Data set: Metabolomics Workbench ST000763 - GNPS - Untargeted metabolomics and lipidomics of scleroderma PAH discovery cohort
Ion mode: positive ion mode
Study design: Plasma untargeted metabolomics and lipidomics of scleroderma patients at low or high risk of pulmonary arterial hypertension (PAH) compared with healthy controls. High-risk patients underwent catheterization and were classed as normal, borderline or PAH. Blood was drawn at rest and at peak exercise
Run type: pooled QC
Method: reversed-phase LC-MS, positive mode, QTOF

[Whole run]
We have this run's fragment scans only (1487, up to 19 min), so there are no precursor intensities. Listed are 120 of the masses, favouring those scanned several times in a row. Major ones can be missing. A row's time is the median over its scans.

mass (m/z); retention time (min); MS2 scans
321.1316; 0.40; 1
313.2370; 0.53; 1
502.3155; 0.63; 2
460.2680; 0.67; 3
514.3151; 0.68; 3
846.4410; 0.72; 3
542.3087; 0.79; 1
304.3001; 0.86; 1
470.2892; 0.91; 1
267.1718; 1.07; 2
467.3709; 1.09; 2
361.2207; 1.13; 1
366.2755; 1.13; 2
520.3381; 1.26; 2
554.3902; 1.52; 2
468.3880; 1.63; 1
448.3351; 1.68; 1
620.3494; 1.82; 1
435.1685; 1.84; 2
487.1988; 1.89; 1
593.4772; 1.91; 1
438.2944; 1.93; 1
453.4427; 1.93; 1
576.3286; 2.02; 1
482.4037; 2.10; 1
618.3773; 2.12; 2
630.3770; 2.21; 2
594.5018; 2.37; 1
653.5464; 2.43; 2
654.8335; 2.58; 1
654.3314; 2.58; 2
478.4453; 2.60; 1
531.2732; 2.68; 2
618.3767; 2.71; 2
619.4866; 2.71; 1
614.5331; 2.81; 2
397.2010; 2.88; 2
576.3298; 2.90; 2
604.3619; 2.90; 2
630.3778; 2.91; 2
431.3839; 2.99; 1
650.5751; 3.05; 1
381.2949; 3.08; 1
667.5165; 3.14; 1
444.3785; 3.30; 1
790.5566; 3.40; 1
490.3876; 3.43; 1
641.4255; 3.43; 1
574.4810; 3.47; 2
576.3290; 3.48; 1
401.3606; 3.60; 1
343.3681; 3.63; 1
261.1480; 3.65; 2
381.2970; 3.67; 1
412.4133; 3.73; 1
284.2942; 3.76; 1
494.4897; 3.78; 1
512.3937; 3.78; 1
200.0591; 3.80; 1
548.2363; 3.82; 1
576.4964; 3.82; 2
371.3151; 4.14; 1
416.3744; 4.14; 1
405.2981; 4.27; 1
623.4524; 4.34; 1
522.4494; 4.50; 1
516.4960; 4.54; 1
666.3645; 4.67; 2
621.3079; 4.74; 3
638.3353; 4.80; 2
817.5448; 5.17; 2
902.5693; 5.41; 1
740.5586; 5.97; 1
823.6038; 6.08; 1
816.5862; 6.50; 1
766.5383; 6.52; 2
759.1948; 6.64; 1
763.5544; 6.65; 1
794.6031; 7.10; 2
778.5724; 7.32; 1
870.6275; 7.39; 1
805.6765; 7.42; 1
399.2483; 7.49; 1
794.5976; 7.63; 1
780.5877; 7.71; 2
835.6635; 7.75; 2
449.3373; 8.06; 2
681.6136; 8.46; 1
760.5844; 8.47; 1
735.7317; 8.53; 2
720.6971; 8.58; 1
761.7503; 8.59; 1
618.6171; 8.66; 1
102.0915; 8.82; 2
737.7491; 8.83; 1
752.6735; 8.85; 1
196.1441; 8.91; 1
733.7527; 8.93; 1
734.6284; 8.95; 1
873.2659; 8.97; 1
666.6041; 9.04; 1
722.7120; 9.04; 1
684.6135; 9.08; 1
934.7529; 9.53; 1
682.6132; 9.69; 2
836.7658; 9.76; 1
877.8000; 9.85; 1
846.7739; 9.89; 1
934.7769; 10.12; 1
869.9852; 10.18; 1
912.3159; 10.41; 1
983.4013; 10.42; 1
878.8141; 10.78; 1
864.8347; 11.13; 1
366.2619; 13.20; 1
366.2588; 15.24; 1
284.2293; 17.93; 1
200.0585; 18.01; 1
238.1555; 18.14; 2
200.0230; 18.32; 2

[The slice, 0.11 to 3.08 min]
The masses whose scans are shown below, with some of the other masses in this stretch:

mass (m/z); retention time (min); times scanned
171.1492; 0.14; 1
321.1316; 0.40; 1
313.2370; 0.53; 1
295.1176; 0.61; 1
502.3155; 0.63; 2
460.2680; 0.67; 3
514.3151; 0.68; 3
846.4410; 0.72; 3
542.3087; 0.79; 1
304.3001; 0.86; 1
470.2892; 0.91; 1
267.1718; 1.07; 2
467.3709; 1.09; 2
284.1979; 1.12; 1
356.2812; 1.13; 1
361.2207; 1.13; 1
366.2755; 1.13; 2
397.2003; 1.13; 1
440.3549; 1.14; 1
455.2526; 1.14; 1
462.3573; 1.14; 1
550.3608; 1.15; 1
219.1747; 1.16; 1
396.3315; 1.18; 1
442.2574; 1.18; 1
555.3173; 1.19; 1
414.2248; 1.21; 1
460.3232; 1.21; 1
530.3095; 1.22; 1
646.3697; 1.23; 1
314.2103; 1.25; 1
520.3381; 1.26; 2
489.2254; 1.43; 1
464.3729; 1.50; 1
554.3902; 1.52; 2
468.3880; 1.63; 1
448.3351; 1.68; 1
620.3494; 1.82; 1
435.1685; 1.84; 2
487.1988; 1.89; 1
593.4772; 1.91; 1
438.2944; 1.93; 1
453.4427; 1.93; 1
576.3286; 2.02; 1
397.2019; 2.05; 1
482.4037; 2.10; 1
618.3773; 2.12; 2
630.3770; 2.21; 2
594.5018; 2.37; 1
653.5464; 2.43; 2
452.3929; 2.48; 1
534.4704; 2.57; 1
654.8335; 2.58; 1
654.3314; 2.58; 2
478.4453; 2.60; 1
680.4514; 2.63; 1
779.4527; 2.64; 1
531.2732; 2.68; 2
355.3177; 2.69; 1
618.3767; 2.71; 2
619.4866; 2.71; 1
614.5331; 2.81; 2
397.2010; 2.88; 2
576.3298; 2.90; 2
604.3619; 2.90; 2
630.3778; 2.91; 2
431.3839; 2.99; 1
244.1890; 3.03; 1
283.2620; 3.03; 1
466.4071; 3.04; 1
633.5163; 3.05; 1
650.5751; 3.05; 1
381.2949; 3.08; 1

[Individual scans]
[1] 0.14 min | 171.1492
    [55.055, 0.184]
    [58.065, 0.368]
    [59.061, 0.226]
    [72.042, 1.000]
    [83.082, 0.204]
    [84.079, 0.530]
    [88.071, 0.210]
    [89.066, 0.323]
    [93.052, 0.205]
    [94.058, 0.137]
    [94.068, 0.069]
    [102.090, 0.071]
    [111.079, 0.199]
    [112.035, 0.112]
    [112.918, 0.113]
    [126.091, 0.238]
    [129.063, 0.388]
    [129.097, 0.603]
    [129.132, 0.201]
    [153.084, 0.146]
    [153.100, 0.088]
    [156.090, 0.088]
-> Mass differences fit C2H7N to 126.091. By mass alone: 59.061 C2H7N2+, 58.065 C3H8N+, 55.055 C4H7+. No confident formula. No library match.

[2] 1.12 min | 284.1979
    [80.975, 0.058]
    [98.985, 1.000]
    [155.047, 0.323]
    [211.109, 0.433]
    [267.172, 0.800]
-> C12H27O4P, seen as [M+NH4]+; assigned to Tributyl phosphate, CCCCOP(=O)(OCCCC)OCCCC. Class: Organic phosphoric acids and derivatives.
Chance of each structure for C12H27O4P [M+NH4]+:
0.96 Tributyl phosphate, CCCCOP(=O)(OCCCC)OCCCC
0.04 something else
Fragment ions:
80.975 H2O3P+
98.985 H4O4P+ (loss of C12H27N)
155.047 C4H12O4P+ (loss of C8H19N)
211.109 C8H20O4P+ (piece *OP(=O)(OCCCC)OCCCC)
267.172 C12H28O4P+ (loss of NH3)

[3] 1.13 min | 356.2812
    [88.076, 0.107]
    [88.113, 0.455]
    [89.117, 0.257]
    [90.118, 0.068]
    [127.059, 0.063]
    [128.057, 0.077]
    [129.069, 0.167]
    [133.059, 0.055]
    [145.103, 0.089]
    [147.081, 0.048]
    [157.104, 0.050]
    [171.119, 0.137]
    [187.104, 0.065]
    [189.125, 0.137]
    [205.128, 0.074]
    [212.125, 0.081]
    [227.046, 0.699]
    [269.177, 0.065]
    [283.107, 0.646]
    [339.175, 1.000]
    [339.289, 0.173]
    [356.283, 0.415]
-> By mass alone: 129.069 C10H9+, 88.076 C4H10NO+. No confident formula. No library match.

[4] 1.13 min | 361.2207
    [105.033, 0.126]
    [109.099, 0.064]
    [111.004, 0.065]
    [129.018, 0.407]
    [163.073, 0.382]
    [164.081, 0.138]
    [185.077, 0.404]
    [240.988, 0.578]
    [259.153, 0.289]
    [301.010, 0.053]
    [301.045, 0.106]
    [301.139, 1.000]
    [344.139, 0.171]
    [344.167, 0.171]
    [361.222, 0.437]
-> The ion is C18H33O7+. A better scan would help confirm this. Some main peaks are unassigned, so the spectrum may be mixed.

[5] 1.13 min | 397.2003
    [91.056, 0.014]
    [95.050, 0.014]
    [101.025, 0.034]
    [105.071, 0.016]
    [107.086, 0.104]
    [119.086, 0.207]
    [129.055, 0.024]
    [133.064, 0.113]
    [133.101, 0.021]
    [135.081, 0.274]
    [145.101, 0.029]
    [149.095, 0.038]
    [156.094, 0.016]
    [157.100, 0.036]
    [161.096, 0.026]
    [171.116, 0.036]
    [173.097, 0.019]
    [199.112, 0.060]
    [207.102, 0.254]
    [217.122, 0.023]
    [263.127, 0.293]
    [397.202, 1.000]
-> Best ion formula, uncertain: C24H29O5+.
Chance of each structure for C24H30O6 [M+H-H2O]+:
0.10 Dimethyldibenzylidene sorbitol, Cc1ccc(C2OC3COC(c4ccc(C)c(C)c4)OC3C(C(O)CO)O2)cc1C
0.03 Cc1cc(C)cc(C2OC3COC(c4cc(C)cc(C)c4)OC3C(C(O)CO)O2)c1
0.87 something else
Fragment ions:
95.050 C6H7O+
105.071 C8H9+
107.086 C8H11+
119.086 C9H11+
129.055 C6H9O3+
133.064 C9H9O+
133.101 C10H13+
135.081 C9H11O+
145.101 C11H13+
149.095 C10H13O+
161.096 C11H13O+
171.116 C13H15+
173.097 C12H13O+
199.112 C14H15O+ (loss of C10H14O4)
207.102 C12H15O3+ (loss of C12H14O2)
217.122 C14H17O2+ (loss of C10H12O3)
263.127 C15H19O4+ (loss of C9H10O)
397.202 C24H29O5+ (precursor)

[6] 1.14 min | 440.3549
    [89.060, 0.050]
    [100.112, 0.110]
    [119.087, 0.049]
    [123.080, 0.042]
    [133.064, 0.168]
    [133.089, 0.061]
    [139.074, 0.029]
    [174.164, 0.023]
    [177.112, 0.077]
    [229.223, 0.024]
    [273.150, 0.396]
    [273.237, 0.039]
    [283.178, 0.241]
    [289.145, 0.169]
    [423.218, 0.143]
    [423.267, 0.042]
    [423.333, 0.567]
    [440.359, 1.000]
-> Best ion formula, uncertain: C22H50NO7+. A better scan would help confirm this.
Chance of each structure for C22H46O7 [M+NH4]+:
0.30 CCCCCCCCCCOCCOCCOCCOCCOCCOCCO
0.03 CC(C)CCCCCCCOCCOCCOCCOCCOCCOCCO
0.67 something else
Fragment ions:
89.060 C4H9O2+
123.080 C8H11O+
133.064 C9H9O+
177.112 C8H17O4+
423.333 C22H47O7+ (loss of NH3)
440.359 C22H50NO7+ (precursor)

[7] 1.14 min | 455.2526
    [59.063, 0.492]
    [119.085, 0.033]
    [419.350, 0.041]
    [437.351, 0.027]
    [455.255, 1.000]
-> The ion is C26H35N2O5+. Another ion of the same compound would help confirm this.

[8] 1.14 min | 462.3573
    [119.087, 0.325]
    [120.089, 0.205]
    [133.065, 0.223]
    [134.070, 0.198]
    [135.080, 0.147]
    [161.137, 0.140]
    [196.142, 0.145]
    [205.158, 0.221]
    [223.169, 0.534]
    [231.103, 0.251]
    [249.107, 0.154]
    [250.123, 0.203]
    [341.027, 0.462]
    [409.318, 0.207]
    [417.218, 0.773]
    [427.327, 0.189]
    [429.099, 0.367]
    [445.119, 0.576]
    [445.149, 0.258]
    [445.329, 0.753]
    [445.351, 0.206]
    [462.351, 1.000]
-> No confident formula. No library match.

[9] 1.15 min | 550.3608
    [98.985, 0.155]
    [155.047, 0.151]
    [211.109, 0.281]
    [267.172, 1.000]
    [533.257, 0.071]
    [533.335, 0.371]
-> Best ion formula, uncertain: C24H58NO8P2+. Another ion of the same compound would help confirm this.
Fragment ions:
98.985 H4O4P+
155.047 C4H12O4P+
211.109 C8H20O4P+
267.172 C12H28O4P+
533.335 C24H55O8P2+ (loss of NH3)

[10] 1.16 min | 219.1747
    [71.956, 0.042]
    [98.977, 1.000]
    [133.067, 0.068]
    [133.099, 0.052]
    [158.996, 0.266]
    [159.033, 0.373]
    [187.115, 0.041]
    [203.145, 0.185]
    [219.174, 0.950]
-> The ion is C15H23O+. May be an in-source fragment. Some main peaks are unassigned, so the spectrum may be mixed.

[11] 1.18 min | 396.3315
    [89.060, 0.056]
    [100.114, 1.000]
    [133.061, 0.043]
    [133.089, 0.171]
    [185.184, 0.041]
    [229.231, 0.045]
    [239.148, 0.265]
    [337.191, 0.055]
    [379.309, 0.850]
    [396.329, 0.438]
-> Best ion formula, uncertain: C20H46NO6+. A better scan would help confirm this.

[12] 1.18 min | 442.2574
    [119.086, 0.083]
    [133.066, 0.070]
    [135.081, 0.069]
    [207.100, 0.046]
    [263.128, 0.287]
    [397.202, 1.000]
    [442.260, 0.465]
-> Best ion formula, uncertain: C26H36NO5+.
Fragment ions:
119.086 C9H11+
133.066 C9H9O+
135.081 C9H11O+
263.128 C15H19O4+ (loss of C11H17NO)
397.202 C24H29O5+ (loss of C2H7N)
442.260 C26H36NO5+ (precursor)

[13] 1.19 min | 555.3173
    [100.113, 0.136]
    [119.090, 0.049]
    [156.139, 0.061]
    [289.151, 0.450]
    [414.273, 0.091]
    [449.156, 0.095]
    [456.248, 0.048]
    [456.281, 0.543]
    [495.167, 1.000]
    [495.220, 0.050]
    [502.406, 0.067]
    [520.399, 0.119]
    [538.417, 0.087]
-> Comes out with scan 2, and together they fit one molecule, C12H27O4P, as [M+NH4]+ there and [2M+Na]+ here. The ion is then C24H54NaO8P2+.

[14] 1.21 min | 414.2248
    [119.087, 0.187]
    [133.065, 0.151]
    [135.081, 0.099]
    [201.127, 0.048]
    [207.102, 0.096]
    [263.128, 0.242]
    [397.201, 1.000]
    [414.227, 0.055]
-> Likely formula C24H28O5 ([M+NH4]+, ion C24H32NO5+).
Fragment ions:
133.065 C9H9O+
135.081 C9H11O+
201.127 C14H17O+
207.102 C12H15O3+
263.128 C15H19O4+ (loss of C9H13NO)
397.201 C24H29O5+ (loss of NH3)
414.227 C24H32NO5+ (precursor)

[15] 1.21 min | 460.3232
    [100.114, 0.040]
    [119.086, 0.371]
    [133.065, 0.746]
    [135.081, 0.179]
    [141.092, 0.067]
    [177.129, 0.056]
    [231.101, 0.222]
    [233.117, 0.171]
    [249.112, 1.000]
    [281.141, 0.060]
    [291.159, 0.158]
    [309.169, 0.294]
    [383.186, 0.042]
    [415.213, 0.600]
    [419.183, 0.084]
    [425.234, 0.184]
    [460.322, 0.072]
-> By mass alone: 141.092 C8H13O2+, 135.081 C9H11O+, 119.086 C9H11+. No confident formula. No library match.

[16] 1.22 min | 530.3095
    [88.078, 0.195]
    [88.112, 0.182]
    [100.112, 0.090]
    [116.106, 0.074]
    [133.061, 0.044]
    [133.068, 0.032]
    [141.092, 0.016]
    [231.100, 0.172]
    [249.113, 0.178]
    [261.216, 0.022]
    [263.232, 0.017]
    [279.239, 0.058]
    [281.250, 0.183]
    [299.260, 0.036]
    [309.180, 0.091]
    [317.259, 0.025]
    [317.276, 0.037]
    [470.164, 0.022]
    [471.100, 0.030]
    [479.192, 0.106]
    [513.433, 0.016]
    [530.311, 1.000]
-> By mass alone: 141.092 C8H13O2+, 100.112 C6H14N+, 88.112 C5H14N+. No confident formula. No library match.

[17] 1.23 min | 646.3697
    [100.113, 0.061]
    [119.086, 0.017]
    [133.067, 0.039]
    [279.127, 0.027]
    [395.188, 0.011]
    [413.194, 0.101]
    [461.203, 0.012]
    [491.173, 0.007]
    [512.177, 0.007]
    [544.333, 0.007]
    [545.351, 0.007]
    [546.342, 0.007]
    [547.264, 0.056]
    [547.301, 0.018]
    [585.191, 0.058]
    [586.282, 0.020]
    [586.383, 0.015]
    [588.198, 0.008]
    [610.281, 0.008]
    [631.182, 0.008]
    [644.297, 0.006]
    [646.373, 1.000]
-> By mass alone: 119.086 C9H11+. No confident formula. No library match.

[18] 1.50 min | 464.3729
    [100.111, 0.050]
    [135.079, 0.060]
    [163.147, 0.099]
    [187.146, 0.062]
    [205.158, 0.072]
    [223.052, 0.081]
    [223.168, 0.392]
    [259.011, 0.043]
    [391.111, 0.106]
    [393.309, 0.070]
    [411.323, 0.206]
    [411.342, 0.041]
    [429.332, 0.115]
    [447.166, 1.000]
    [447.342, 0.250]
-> Best ion formula, uncertain: C28H50NO4+. A better scan would help confirm this.

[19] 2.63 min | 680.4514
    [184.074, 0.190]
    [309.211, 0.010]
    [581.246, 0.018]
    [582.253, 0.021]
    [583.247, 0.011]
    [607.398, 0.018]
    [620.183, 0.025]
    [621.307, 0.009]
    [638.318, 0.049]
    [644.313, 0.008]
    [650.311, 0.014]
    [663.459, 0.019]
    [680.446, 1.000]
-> Tentatively the lipid PS 28:0 (C34H66NO10P, [M+H]+). A better scan would help confirm this.
Fragment ions:
184.074 C5H15NO4P+
607.398 C31H60O9P+ (loss of C3H7NO)
680.446 C34H67NO10P+ (precursor)

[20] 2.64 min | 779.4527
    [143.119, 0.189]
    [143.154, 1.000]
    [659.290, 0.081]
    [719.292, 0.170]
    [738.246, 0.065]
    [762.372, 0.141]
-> By mass alone: 143.154 C8H19N2+, 143.119 C7H15N2O+. No confident formula. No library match.

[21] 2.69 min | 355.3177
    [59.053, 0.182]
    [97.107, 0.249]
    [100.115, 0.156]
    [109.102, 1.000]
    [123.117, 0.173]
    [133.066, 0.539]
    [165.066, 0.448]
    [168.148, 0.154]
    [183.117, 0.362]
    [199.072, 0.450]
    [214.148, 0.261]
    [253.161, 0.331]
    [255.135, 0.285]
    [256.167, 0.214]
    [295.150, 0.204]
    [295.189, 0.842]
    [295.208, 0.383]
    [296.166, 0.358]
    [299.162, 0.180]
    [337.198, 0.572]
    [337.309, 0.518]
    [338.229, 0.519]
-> Mass differences fit H2O to 337.309. By mass alone: 123.117 C9H15+. No confident formula. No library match.

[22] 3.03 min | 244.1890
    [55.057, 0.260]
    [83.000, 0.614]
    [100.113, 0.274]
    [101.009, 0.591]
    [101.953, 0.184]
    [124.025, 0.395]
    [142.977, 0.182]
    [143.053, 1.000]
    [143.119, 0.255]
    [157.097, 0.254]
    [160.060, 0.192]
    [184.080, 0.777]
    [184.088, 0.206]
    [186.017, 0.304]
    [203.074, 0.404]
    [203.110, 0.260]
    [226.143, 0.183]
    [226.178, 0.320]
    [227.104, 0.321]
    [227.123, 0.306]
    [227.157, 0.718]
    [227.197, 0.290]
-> Mass differences fit H2O to 226.178. No confident formula. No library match.

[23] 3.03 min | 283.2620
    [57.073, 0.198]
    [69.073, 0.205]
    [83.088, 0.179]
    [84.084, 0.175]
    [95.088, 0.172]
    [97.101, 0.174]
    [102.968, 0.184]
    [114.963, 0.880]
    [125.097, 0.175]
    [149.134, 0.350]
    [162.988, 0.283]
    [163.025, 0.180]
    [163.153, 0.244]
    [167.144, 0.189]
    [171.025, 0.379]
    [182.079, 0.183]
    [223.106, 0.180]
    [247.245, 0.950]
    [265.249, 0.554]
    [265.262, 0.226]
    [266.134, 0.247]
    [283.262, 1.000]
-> The ion is C18H35O2+.

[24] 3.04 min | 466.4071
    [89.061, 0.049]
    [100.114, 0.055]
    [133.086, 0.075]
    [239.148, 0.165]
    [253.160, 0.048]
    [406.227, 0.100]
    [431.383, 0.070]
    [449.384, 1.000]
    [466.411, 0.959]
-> Likely formula C25H52O6 ([M+NH4]+, ion C25H56NO6+). Class: Organooxygen compounds. A better scan would help confirm this.
Chance of each structure for C25H52O6 [M+NH4]+:
0.44 CCCCCCCCCCCCCCCOCCOCCOCCOCCOCCO
0.56 something else
Fragment ions:
239.148 C10H23O6+
449.384 C25H53O6+ (loss of NH3)
466.411 C25H56NO6+ (precursor)

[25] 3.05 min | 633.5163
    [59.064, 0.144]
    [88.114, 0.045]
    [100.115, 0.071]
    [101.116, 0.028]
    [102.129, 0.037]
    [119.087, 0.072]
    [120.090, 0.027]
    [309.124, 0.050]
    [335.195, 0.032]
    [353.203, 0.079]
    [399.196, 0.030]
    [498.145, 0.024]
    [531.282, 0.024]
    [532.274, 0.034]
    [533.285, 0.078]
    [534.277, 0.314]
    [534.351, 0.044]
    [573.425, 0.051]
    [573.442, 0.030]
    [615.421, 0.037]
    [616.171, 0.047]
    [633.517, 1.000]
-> By mass alone: 119.087 C9H11+, 102.129 C6H16N+. No confident formula. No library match.

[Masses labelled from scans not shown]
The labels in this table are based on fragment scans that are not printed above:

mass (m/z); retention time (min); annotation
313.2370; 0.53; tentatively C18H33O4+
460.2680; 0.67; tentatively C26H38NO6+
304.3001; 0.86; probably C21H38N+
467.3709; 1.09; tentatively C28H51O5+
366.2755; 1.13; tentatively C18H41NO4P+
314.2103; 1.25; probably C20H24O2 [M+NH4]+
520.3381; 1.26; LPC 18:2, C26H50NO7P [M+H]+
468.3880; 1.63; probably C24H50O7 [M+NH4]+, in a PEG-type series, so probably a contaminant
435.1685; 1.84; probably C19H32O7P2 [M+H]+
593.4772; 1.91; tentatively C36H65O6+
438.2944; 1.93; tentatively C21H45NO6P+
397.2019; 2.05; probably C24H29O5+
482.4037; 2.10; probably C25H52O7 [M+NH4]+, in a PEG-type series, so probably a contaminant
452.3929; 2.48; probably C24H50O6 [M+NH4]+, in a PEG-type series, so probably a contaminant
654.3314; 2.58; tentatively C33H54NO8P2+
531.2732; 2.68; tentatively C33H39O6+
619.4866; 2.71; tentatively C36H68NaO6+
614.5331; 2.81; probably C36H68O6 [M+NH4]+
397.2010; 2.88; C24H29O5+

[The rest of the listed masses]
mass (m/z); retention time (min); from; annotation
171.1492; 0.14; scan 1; unassigned
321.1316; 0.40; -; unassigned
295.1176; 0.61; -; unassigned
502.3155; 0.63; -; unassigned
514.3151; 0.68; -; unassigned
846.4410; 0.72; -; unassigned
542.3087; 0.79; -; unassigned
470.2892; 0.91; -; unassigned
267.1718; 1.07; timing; probably [M+H]+ of the molecule that gives 284.1979 (Tributyl phosphate), usually a lab contaminant
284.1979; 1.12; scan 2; Tributyl phosphate, C12H27O4P [M+NH4]+, usually a lab contaminant
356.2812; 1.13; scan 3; unassigned
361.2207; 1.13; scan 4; probably C18H33O7+ (the spectrum may be mixed)
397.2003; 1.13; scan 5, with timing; probably [M+H]+ of the molecule that gives 414.2248 (C24H28O5)
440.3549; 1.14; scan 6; tentatively C22H50NO7+
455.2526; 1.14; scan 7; probably C26H35N2O5+
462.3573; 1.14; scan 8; unassigned
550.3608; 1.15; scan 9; tentatively C24H58NO8P2+
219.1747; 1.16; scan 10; probably C15H23O+ (the spectrum may be mixed)
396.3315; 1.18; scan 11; tentatively C20H46NO6+
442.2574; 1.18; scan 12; tentatively C26H36NO5+
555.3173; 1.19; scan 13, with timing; probably [2M+Na]+ of the molecule that gives 284.1979 (Tributyl phosphate), usually a lab contaminant
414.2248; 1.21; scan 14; probably C24H28O5 [M+NH4]+
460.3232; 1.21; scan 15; unassigned
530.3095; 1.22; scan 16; unassigned
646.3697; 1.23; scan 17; unassigned
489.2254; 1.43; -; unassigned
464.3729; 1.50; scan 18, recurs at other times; tentatively C28H50NO4+ (perhaps background, or a peak's tail)
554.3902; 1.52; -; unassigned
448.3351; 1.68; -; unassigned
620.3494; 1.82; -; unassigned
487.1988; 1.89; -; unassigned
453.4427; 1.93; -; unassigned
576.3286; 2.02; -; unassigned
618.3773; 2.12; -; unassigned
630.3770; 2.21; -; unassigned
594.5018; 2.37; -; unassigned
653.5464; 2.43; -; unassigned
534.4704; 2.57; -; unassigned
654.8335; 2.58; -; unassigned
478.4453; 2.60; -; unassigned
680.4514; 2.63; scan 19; tentatively PS 28:0, C34H66NO10P [M+H]+
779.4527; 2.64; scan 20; unassigned
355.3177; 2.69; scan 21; unassigned
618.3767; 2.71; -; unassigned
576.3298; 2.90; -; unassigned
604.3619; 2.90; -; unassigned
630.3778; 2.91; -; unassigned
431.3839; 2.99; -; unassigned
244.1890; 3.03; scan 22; unassigned
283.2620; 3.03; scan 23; probably C18H35O2+
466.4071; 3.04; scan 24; probably C25H52O6 [M+NH4]+
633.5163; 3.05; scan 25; unassigned
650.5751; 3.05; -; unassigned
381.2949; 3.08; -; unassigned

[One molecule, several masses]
- At 1.12 min, 3 masses probably come from one molecule, Tributyl phosphate (C12H27O4P), usually a lab contaminant: 284.1979 [M+NH4]+, 267.1718 [M+H]+ and 555.3173 [2M+Na]+.
- At 1.21 min, 2 masses probably come from one molecule, C24H28O5: 414.2248 [M+NH4]+ and 397.2003 [M+H]+.